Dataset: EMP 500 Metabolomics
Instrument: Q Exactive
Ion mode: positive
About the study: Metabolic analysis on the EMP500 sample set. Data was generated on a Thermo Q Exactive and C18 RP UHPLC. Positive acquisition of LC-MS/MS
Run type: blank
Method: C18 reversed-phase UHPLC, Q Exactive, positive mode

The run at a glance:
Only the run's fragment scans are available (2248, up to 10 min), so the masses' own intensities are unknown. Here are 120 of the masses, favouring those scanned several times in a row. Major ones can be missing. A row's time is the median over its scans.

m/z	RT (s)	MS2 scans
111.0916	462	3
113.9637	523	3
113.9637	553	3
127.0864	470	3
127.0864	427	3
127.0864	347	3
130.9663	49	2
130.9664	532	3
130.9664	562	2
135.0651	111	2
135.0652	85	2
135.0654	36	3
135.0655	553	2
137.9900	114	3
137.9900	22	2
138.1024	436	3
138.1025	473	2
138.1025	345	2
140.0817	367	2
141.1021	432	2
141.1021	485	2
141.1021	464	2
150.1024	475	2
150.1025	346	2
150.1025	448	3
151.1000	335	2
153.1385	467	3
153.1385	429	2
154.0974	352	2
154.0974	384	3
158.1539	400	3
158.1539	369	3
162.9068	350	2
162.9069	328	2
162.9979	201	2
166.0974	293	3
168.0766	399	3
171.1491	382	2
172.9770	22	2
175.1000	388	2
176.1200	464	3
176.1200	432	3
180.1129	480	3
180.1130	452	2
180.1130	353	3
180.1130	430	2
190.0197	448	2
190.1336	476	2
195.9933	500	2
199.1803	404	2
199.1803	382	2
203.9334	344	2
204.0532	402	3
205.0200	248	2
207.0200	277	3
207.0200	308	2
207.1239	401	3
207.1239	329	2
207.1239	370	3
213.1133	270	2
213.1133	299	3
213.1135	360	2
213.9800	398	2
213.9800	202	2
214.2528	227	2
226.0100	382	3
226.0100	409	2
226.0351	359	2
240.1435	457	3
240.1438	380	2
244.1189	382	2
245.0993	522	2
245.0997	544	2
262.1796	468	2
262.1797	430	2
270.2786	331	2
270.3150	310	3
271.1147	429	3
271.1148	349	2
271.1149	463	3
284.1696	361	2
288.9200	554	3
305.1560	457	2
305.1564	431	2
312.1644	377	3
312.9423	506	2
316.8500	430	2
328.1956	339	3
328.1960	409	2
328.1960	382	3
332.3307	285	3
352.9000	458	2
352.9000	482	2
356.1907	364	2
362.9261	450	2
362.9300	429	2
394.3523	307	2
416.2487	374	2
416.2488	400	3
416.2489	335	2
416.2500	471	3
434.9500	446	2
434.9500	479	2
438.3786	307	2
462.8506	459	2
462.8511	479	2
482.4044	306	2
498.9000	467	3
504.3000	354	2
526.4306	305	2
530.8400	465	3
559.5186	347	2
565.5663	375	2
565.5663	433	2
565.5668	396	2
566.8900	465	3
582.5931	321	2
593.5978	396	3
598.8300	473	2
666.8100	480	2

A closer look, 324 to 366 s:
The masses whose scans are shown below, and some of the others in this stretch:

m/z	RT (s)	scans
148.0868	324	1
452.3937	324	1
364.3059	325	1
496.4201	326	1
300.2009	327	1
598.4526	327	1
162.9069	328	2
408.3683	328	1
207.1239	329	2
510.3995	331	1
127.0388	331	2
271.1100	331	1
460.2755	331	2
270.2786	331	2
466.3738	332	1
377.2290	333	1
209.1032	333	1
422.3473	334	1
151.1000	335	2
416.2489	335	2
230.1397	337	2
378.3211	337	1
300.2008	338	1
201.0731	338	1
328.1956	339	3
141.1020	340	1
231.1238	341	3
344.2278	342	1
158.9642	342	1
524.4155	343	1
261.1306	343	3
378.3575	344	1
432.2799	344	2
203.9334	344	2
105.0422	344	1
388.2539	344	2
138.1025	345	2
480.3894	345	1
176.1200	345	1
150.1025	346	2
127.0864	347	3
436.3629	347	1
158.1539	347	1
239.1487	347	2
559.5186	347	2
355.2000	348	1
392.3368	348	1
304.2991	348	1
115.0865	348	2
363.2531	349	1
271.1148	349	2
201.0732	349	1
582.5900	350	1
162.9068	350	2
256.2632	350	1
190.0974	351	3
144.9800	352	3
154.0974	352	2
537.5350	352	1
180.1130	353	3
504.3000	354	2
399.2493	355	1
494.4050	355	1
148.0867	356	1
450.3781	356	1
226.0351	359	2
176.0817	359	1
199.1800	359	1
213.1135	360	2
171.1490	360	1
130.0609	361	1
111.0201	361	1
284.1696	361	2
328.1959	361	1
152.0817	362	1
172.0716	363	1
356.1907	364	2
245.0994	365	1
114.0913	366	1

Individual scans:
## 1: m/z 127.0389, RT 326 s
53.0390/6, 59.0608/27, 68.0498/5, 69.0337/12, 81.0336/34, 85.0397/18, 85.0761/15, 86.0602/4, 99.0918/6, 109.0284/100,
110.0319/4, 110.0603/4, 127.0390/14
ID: Ion formula C6H7O3+; adduct and structure open.
Fragment ions:
53.0390: C4H5+
69.0337: C4H5O+
81.0336: C5H5O+
109.0284: C6H5O2+
127.0390: precursor

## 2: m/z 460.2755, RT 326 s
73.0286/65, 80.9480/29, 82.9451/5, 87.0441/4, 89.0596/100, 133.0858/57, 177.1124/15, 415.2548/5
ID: C19H42NO11+; most likely C19H38O11 as [M+NH4]+. No structure assigned.
Candidates for C19H38O11 [M+NH4]+, with the chance of each:
O=COCCOCCOCCOCCOCCOCCOCCOCCOCCO (in silico), p=21%
not listed, p=79%
Fragment ions:
73.0286: C3H5O2+
87.0441: C4H7O2+
89.0596: C4H9O2+
133.0858: C6H13O3+
177.1124: C8H17O4+
415.2548: C18H39O10+

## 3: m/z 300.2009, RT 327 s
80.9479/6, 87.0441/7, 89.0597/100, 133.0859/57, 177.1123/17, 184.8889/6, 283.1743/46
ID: C12H26O7, seen as [M+NH4]+; assigned to Hexaethylene glycol, OCCOCCOCCOCCOCCOCCO.
Candidates for C12H26O7 [M+NH4]+, with the chance of each:
Hexaethylene glycol, OCCOCCOCCOCCOCCOCCO, p=94%
not listed, p=6%
Fragment ions:
87.0441: C4H7O2+
89.0597: C4H9O2+ (*CCOCCO)
133.0859: C6H13O3+ (*CCOCCOCCO)
283.1743: C12H27O7+

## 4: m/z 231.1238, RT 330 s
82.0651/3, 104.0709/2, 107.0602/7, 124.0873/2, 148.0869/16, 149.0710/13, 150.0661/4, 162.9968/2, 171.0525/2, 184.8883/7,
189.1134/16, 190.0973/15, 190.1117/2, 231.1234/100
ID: Ion formula C12H15N4O+; adduct and structure open.
Fragment ions:
82.0651: C5H8N+
107.0602: C6H7N2+
124.0873: C6H10N3+
148.0869: C8H10N3+
149.0710: C8H9N2O+
150.0661: C7H8N3O+
189.1134: C10H13N4+
190.0973: C10H12N3O+
231.1234: precursor

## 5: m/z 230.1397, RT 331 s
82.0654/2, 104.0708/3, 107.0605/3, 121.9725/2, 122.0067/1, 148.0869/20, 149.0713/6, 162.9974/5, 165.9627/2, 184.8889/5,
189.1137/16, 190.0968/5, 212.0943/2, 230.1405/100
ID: Ion formula C12H16N5+; adduct and structure open.
Fragment ions:
82.0654: C5H8N+
107.0605: C6H7N2+
148.0869: C8H10N3+
189.1137: C10H13N4+
230.1405: precursor

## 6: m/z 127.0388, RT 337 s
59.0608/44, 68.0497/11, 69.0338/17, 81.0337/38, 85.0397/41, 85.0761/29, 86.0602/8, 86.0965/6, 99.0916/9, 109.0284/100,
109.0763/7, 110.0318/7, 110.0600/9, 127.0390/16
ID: Ion formula C6H7O3+; adduct and structure open.
Fragment ions:
69.0338: C4H5O+
81.0337: C5H5O+
109.0284: C6H5O2+
127.0390: precursor

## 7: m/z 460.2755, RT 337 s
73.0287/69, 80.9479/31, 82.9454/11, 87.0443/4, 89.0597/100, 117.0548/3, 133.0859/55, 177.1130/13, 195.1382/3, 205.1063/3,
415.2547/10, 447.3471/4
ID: C19H42NO11+; most likely C19H38O11 as [M+NH4]+. No structure assigned.
Candidates for C19H38O11 [M+NH4]+, with the chance of each:
O=COCCOCCOCCOCCOCCOCCOCCOCCOCCO (in silico), p=21%
not listed, p=79%
Fragment ions:
73.0287: C3H5O2+
89.0597: C4H9O2+
133.0859: C6H13O3+
177.1130: C8H17O4+
415.2547: C18H39O10+

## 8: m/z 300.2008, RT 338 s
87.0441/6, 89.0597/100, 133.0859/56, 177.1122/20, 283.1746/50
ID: C12H26O7, seen as [M+NH4]+; assigned to Hexaethylene glycol, OCCOCCOCCOCCOCCOCCO.
Candidates for C12H26O7 [M+NH4]+, with the chance of each:
Hexaethylene glycol, OCCOCCOCCOCCOCCOCCO, p=95%
not listed, p=5%
Fragment ions:
87.0441: C4H7O2+
89.0597: C4H9O2+ (*CCOCCO)
133.0859: C6H13O3+ (*CCOCCOCCO)
283.1746: C12H27O7+

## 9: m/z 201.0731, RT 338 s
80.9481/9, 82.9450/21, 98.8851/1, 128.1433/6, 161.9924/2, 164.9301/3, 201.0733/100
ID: Likely inorganic or metal-containing ion. This scan alone may not settle the call.

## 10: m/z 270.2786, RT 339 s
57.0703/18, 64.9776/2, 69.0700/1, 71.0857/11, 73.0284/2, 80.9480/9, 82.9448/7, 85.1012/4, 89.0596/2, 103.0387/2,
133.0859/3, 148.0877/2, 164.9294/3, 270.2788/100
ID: Ion formula C17H36NO+; adduct and structure open.
Fragment ions:
57.0703: C4H9+
69.0700: C5H9+
71.0857: C5H11+
85.1012: C6H13+
270.2788: precursor

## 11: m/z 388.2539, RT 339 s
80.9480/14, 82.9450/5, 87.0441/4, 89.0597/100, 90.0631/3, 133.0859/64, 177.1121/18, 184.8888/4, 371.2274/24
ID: Likely Octaethylene glycol, OCCOCCOCCOCCOCCOCCOCCOCCO (C16H34O9, [M+NH4]+). Class: Organooxygen compounds.
Candidates for C16H34O9 [M+NH4]+, with the chance of each:
Octaethylene glycol, OCCOCCOCCOCCOCCOCCOCCOCCO, p=90%
not listed, p=10%
Fragment ions:
87.0441: C4H7O2+
89.0597: C4H9O2+ (*CCOCCO)
133.0859: C6H13O3+ (*CCOCCOCCO)
177.1121: C8H17O4+ (*CCOCCOCCOCCO)
371.2274: C16H35O9+

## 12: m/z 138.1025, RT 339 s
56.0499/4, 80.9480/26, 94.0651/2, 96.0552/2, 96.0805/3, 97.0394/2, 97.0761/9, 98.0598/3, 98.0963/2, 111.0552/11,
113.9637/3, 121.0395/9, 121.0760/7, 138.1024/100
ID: Ion formula probably C7H12N3+.

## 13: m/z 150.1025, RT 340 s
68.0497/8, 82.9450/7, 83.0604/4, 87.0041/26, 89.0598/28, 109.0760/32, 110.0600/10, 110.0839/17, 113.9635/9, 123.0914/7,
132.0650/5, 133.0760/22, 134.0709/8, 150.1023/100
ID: Ion formula C8H12N3+; adduct and structure open.
Fragment ions:
68.0497: C4H6N+
83.0604: C4H7N2+
109.0760: C6H9N2+
123.0914: C7H11N2+
133.0760: C8H9N2+
134.0709: C7H8N3+
150.1023: precursor

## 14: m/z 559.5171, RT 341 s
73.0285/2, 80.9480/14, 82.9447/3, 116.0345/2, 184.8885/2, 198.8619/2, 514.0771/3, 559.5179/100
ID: Ion formula C34H68N2NaO2+; adduct and structure open. Another ion of the same compound would help confirm this.

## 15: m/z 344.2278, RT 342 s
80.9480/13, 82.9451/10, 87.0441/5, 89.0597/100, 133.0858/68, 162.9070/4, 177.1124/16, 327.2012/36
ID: C14H30O8, seen as [M+NH4]+; assigned to heptaethylene glycol, OCCOCCOCCOCCOCCOCCOCCO.
Candidates for C14H30O8 [M+NH4]+, with the chance of each:
heptaethylene glycol, OCCOCCOCCOCCOCCOCCOCCO, p=95%
not listed, p=5%
Fragment ions:
87.0441: C4H7O2+
89.0597: C4H9O2+ (*CCOCCO)
133.0858: C6H13O3+ (*CCOCCOCCO)
177.1124: C8H17O4+ (*CCOCCOCCOCCO)
327.2012: C14H31O8+

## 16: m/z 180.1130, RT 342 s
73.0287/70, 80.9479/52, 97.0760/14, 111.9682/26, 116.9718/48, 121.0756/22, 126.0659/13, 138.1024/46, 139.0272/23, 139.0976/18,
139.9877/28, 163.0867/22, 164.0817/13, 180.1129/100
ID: Ion formula probably C9H14N3O+. This scan alone may not settle the call.

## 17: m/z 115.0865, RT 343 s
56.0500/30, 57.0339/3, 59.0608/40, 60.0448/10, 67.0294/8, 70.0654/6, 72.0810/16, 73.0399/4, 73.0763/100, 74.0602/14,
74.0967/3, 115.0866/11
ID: C5H11N2O+; most likely C5H10N2O as [M+H]+. No structure assigned.
Candidates for C5H10N2O [M+H]+, with the chance of each:
N-(1-aminopropylidene)acetamide, CCC(N)=NC(C)=O, p=6%
N-ethanimidoyl-N-methylacetamide, CC(=N)N(C)C(C)=O, p=5%
not listed, p=89%
Fragment ions:
56.0500: C3H6N+
59.0608: C2H7N2+
60.0448: C2H6NO+
67.0294: C3H3N2+
70.0654: C4H8N+
72.0810: C4H10N+
73.0399: C2H5N2O+
73.0763: C3H9N2+
74.0602: C3H8NO+
115.0866: precursor

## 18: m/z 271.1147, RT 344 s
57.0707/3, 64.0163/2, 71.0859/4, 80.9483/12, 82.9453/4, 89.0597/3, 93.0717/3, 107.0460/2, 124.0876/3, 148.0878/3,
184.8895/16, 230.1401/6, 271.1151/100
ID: Likely inorganic or metal-containing ion. This scan alone may not settle the call.

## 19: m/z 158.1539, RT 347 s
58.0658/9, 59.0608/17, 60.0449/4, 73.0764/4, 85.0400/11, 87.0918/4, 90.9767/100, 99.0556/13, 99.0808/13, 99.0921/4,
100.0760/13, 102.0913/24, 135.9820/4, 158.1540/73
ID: Ion formula probably C9H20NO+.

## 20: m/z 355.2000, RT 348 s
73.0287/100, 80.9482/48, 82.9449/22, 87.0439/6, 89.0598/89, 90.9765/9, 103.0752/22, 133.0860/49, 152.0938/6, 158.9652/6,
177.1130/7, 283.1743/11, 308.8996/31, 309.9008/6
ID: Small ions: 133.0860 C6H13O3+, 89.0598 C4H9O2+, 87.0439 C4H7O2+, 73.0287 C3H5O2+.

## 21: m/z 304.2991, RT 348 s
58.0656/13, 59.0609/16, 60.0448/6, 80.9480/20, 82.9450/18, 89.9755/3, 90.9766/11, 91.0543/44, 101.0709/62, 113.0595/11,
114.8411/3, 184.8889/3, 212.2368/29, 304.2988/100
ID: Ion formula C21H38N+; adduct and structure open. This scan alone may not settle the call.

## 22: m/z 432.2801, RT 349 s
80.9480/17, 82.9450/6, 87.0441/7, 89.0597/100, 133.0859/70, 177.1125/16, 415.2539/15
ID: Likely Nonaethylene glycol, OCCOCCOCCOCCOCCOCCOCCOCCOCCO (C18H38O10, [M+NH4]+). Class: Organooxygen compounds.
Candidates for C18H38O10 [M+NH4]+, with the chance of each:
Nonaethylene glycol, OCCOCCOCCOCCOCCOCCOCCOCCOCCO, p=87%
not listed, p=13%
Fragment ions:
87.0441: C4H7O2+
89.0597: C4H9O2+ (*CCOCCO)
133.0859: C6H13O3+ (*CCOCCOCCO)
177.1125: C8H17O4+ (*CCOCCOCCOCCO)
415.2539: C18H39O10+

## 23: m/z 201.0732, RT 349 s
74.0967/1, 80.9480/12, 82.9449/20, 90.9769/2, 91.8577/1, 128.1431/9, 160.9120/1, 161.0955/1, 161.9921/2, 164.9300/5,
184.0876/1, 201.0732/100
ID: Likely inorganic or metal-containing ion. This scan alone may not settle the call.

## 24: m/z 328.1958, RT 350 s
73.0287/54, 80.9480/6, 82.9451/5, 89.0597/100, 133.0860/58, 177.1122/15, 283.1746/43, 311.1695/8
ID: Likely O=COCCOCCOCCOCCOCCOCCO (C13H26O8, [M+NH4]+).
Candidates for C13H26O8 [M+NH4]+, with the chance of each:
O=COCCOCCOCCOCCOCCOCCO, p=75%
not listed, p=25%
Fragment ions:
73.0287: C3H5O2+
89.0597: C4H9O2+ (*CCOCCO)
133.0860: C6H13O3+ (*CCOCCOCCO)
177.1122: C8H17O4+ (*CCOCCOCCOCCO)
283.1746: C12H27O7+
311.1695: C13H27O8+

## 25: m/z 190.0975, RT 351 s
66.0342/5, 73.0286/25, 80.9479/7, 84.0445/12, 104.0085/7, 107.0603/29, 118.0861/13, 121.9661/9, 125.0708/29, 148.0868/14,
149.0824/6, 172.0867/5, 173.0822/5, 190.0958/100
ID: Losses from the precursor: H2O to 172.0867, C2H2O to 148.0868. Small ions: 148.0868 C8H10N3+, 107.0603 C6H7N2+, 84.0445 C4H6NO+, 66.0342 C4H4N+.

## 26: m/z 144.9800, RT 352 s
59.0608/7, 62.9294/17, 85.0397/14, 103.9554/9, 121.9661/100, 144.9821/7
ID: Likely inorganic or metal-containing ion. This scan alone may not settle the call.

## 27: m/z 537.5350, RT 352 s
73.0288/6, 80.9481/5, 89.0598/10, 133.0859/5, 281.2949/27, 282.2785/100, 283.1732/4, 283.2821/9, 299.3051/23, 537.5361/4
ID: [M+H]+ of C34H68N2O2; a weak lead is N-[2-(hexadecanoylamino)ethyl]hexadecanamide, CCCCCCCCCCCCCCCC(=O)NCCNC(=O)CCCCCCCCCCCCCCC or something close to it.
Fragment ions:
73.0288: C3H5O2+
281.2949: C18H37N2+
282.2785: C18H36NO+
299.3051: C18H39N2O+
537.5361: precursor

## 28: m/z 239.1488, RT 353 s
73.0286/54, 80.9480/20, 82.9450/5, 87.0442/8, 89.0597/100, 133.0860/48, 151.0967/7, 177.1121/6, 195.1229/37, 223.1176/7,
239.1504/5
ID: Likely pentaethylene glycol, OCCOCCOCCOCCOCCO (C10H22O6, [M+H]+). Class: Organooxygen compounds.
Candidates for C10H22O6 [M+H]+, with the chance of each:
pentaethylene glycol, OCCOCCOCCOCCOCCO, p=88%
not listed, p=12%
Fragment ions:
73.0286: C3H5O2+
87.0442: C4H7O2+
89.0597: C4H9O2+ (*CCOCCO)
133.0860: C6H13O3+ (*CCOCCOCCO)
151.0967: C6H15O4+ (*OCCOCCOCCO)
177.1121: C8H17O4+ (*CCOCCOCCOCCO)
195.1229: C8H19O5+
223.1176: C9H19O6+
239.1504: precursor

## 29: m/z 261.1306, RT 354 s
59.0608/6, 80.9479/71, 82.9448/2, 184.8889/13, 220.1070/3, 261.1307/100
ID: Ion formula C10H22NaO6+; adduct and structure open. Another ion of the same compound would help confirm this.

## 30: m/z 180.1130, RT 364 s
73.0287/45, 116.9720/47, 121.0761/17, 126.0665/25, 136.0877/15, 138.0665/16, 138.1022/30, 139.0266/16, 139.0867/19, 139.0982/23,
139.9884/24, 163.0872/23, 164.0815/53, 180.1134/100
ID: Ion formula probably C9H14N3O+.
Fragment ions:
121.0761: C7H9N2+
126.0665: C5H8N3O+
136.0877: C7H10N3+
138.0665: C6H8N3O+
138.1022: C7H12N3+
139.0867: C7H11N2O+
163.0872: C9H11N2O+
164.0815: C8H10N3O+
180.1134: precursor

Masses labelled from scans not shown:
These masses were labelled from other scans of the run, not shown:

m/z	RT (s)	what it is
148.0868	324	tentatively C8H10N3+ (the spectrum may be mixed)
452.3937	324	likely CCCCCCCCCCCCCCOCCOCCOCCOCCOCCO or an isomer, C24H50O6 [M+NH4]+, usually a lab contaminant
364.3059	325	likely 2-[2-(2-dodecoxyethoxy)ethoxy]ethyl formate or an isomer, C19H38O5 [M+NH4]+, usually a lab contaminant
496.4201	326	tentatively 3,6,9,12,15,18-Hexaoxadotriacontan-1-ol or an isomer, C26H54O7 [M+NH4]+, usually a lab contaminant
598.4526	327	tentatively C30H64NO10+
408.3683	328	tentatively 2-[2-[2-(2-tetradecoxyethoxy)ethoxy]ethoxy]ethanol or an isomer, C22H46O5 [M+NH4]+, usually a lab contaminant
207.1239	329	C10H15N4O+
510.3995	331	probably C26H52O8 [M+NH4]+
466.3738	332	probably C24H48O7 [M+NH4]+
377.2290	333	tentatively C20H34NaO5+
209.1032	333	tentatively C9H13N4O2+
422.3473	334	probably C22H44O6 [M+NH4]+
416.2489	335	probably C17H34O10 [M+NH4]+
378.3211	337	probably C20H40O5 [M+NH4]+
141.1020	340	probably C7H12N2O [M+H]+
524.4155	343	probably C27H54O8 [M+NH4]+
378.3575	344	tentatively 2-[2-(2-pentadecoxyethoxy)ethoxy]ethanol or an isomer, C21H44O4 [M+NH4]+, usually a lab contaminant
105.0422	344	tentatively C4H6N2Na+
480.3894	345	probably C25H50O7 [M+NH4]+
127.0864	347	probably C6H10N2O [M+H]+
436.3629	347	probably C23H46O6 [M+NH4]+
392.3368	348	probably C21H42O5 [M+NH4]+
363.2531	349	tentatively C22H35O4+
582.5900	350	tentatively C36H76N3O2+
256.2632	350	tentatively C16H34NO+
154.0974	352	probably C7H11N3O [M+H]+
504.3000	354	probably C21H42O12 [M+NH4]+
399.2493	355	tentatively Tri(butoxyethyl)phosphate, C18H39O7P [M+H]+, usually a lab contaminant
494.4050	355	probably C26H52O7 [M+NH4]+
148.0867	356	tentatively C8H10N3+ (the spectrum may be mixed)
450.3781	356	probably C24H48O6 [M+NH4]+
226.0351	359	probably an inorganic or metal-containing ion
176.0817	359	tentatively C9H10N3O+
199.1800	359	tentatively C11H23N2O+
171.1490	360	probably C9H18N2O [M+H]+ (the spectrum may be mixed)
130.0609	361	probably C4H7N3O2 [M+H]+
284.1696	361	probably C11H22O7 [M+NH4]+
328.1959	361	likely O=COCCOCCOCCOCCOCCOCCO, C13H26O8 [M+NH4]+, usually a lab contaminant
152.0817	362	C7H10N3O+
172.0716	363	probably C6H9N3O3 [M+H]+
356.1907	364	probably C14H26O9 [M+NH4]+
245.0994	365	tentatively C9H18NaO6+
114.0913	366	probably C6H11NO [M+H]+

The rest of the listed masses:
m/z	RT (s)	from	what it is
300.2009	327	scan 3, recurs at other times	Hexaethylene glycol, C12H26O7 [M+NH4]+, usually a lab contaminant (perhaps background, or a peak's tail)
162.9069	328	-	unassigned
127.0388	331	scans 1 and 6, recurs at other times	C6H7O3+ (perhaps background, or a peak's tail)
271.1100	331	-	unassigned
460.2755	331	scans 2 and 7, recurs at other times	probably C19H38O11 [M+NH4]+ (perhaps background, or a peak's tail)
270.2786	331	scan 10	C17H36NO+
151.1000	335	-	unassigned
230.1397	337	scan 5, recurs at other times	C12H16N5+ (perhaps background, or a peak's tail)
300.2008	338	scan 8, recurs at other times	Hexaethylene glycol, C12H26O7 [M+NH4]+, usually a lab contaminant (perhaps background, or a peak's tail)
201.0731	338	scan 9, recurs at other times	probably an inorganic or metal-containing ion (perhaps background, or a peak's tail)
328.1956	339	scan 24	likely O=COCCOCCOCCOCCOCCOCCO, C13H26O8 [M+NH4]+, usually a lab contaminant
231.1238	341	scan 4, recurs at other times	C12H15N4O+ (perhaps background, or a peak's tail)
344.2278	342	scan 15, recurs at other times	heptaethylene glycol, C14H30O8 [M+NH4]+, usually a lab contaminant (perhaps background, or a peak's tail)
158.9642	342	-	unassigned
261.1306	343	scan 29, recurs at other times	probably C10H22NaO6+ (perhaps background, or a peak's tail)
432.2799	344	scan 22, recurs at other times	likely Nonaethylene glycol, C18H38O10 [M+NH4]+, usually a lab contaminant (perhaps background, or a peak's tail)
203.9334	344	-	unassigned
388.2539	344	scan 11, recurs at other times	likely Octaethylene glycol, C16H34O9 [M+NH4]+, usually a lab contaminant (perhaps background, or a peak's tail)
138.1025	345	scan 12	tentatively C7H12N3+
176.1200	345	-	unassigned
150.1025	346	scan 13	C8H12N3+
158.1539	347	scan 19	tentatively C9H20NO+
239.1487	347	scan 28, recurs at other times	likely pentaethylene glycol, C10H22O6 [M+H]+, usually a lab contaminant (perhaps background, or a peak's tail)
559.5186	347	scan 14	probably C34H68N2NaO2+
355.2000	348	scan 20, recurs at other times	unassigned (perhaps background, or a peak's tail)
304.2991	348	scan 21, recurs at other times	probably C21H38N+ (perhaps background, or a peak's tail)
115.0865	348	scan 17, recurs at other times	probably C5H10N2O [M+H]+ (perhaps background, or a peak's tail)
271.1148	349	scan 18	probably an inorganic or metal-containing ion
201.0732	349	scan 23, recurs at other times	probably an inorganic or metal-containing ion (perhaps background, or a peak's tail)
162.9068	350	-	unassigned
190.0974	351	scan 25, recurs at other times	unassigned (perhaps background, or a peak's tail)
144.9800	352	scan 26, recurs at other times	probably an inorganic or metal-containing ion (perhaps background, or a peak's tail)
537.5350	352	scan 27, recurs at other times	tentatively N-[2-(hexadecanoylamino)ethyl]hexadecanamide or an isomer, C34H68N2O2 [M+H]+, usually a lab contaminant (perhaps background, or a peak's tail)
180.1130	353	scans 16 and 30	tentatively C9H14N3O+
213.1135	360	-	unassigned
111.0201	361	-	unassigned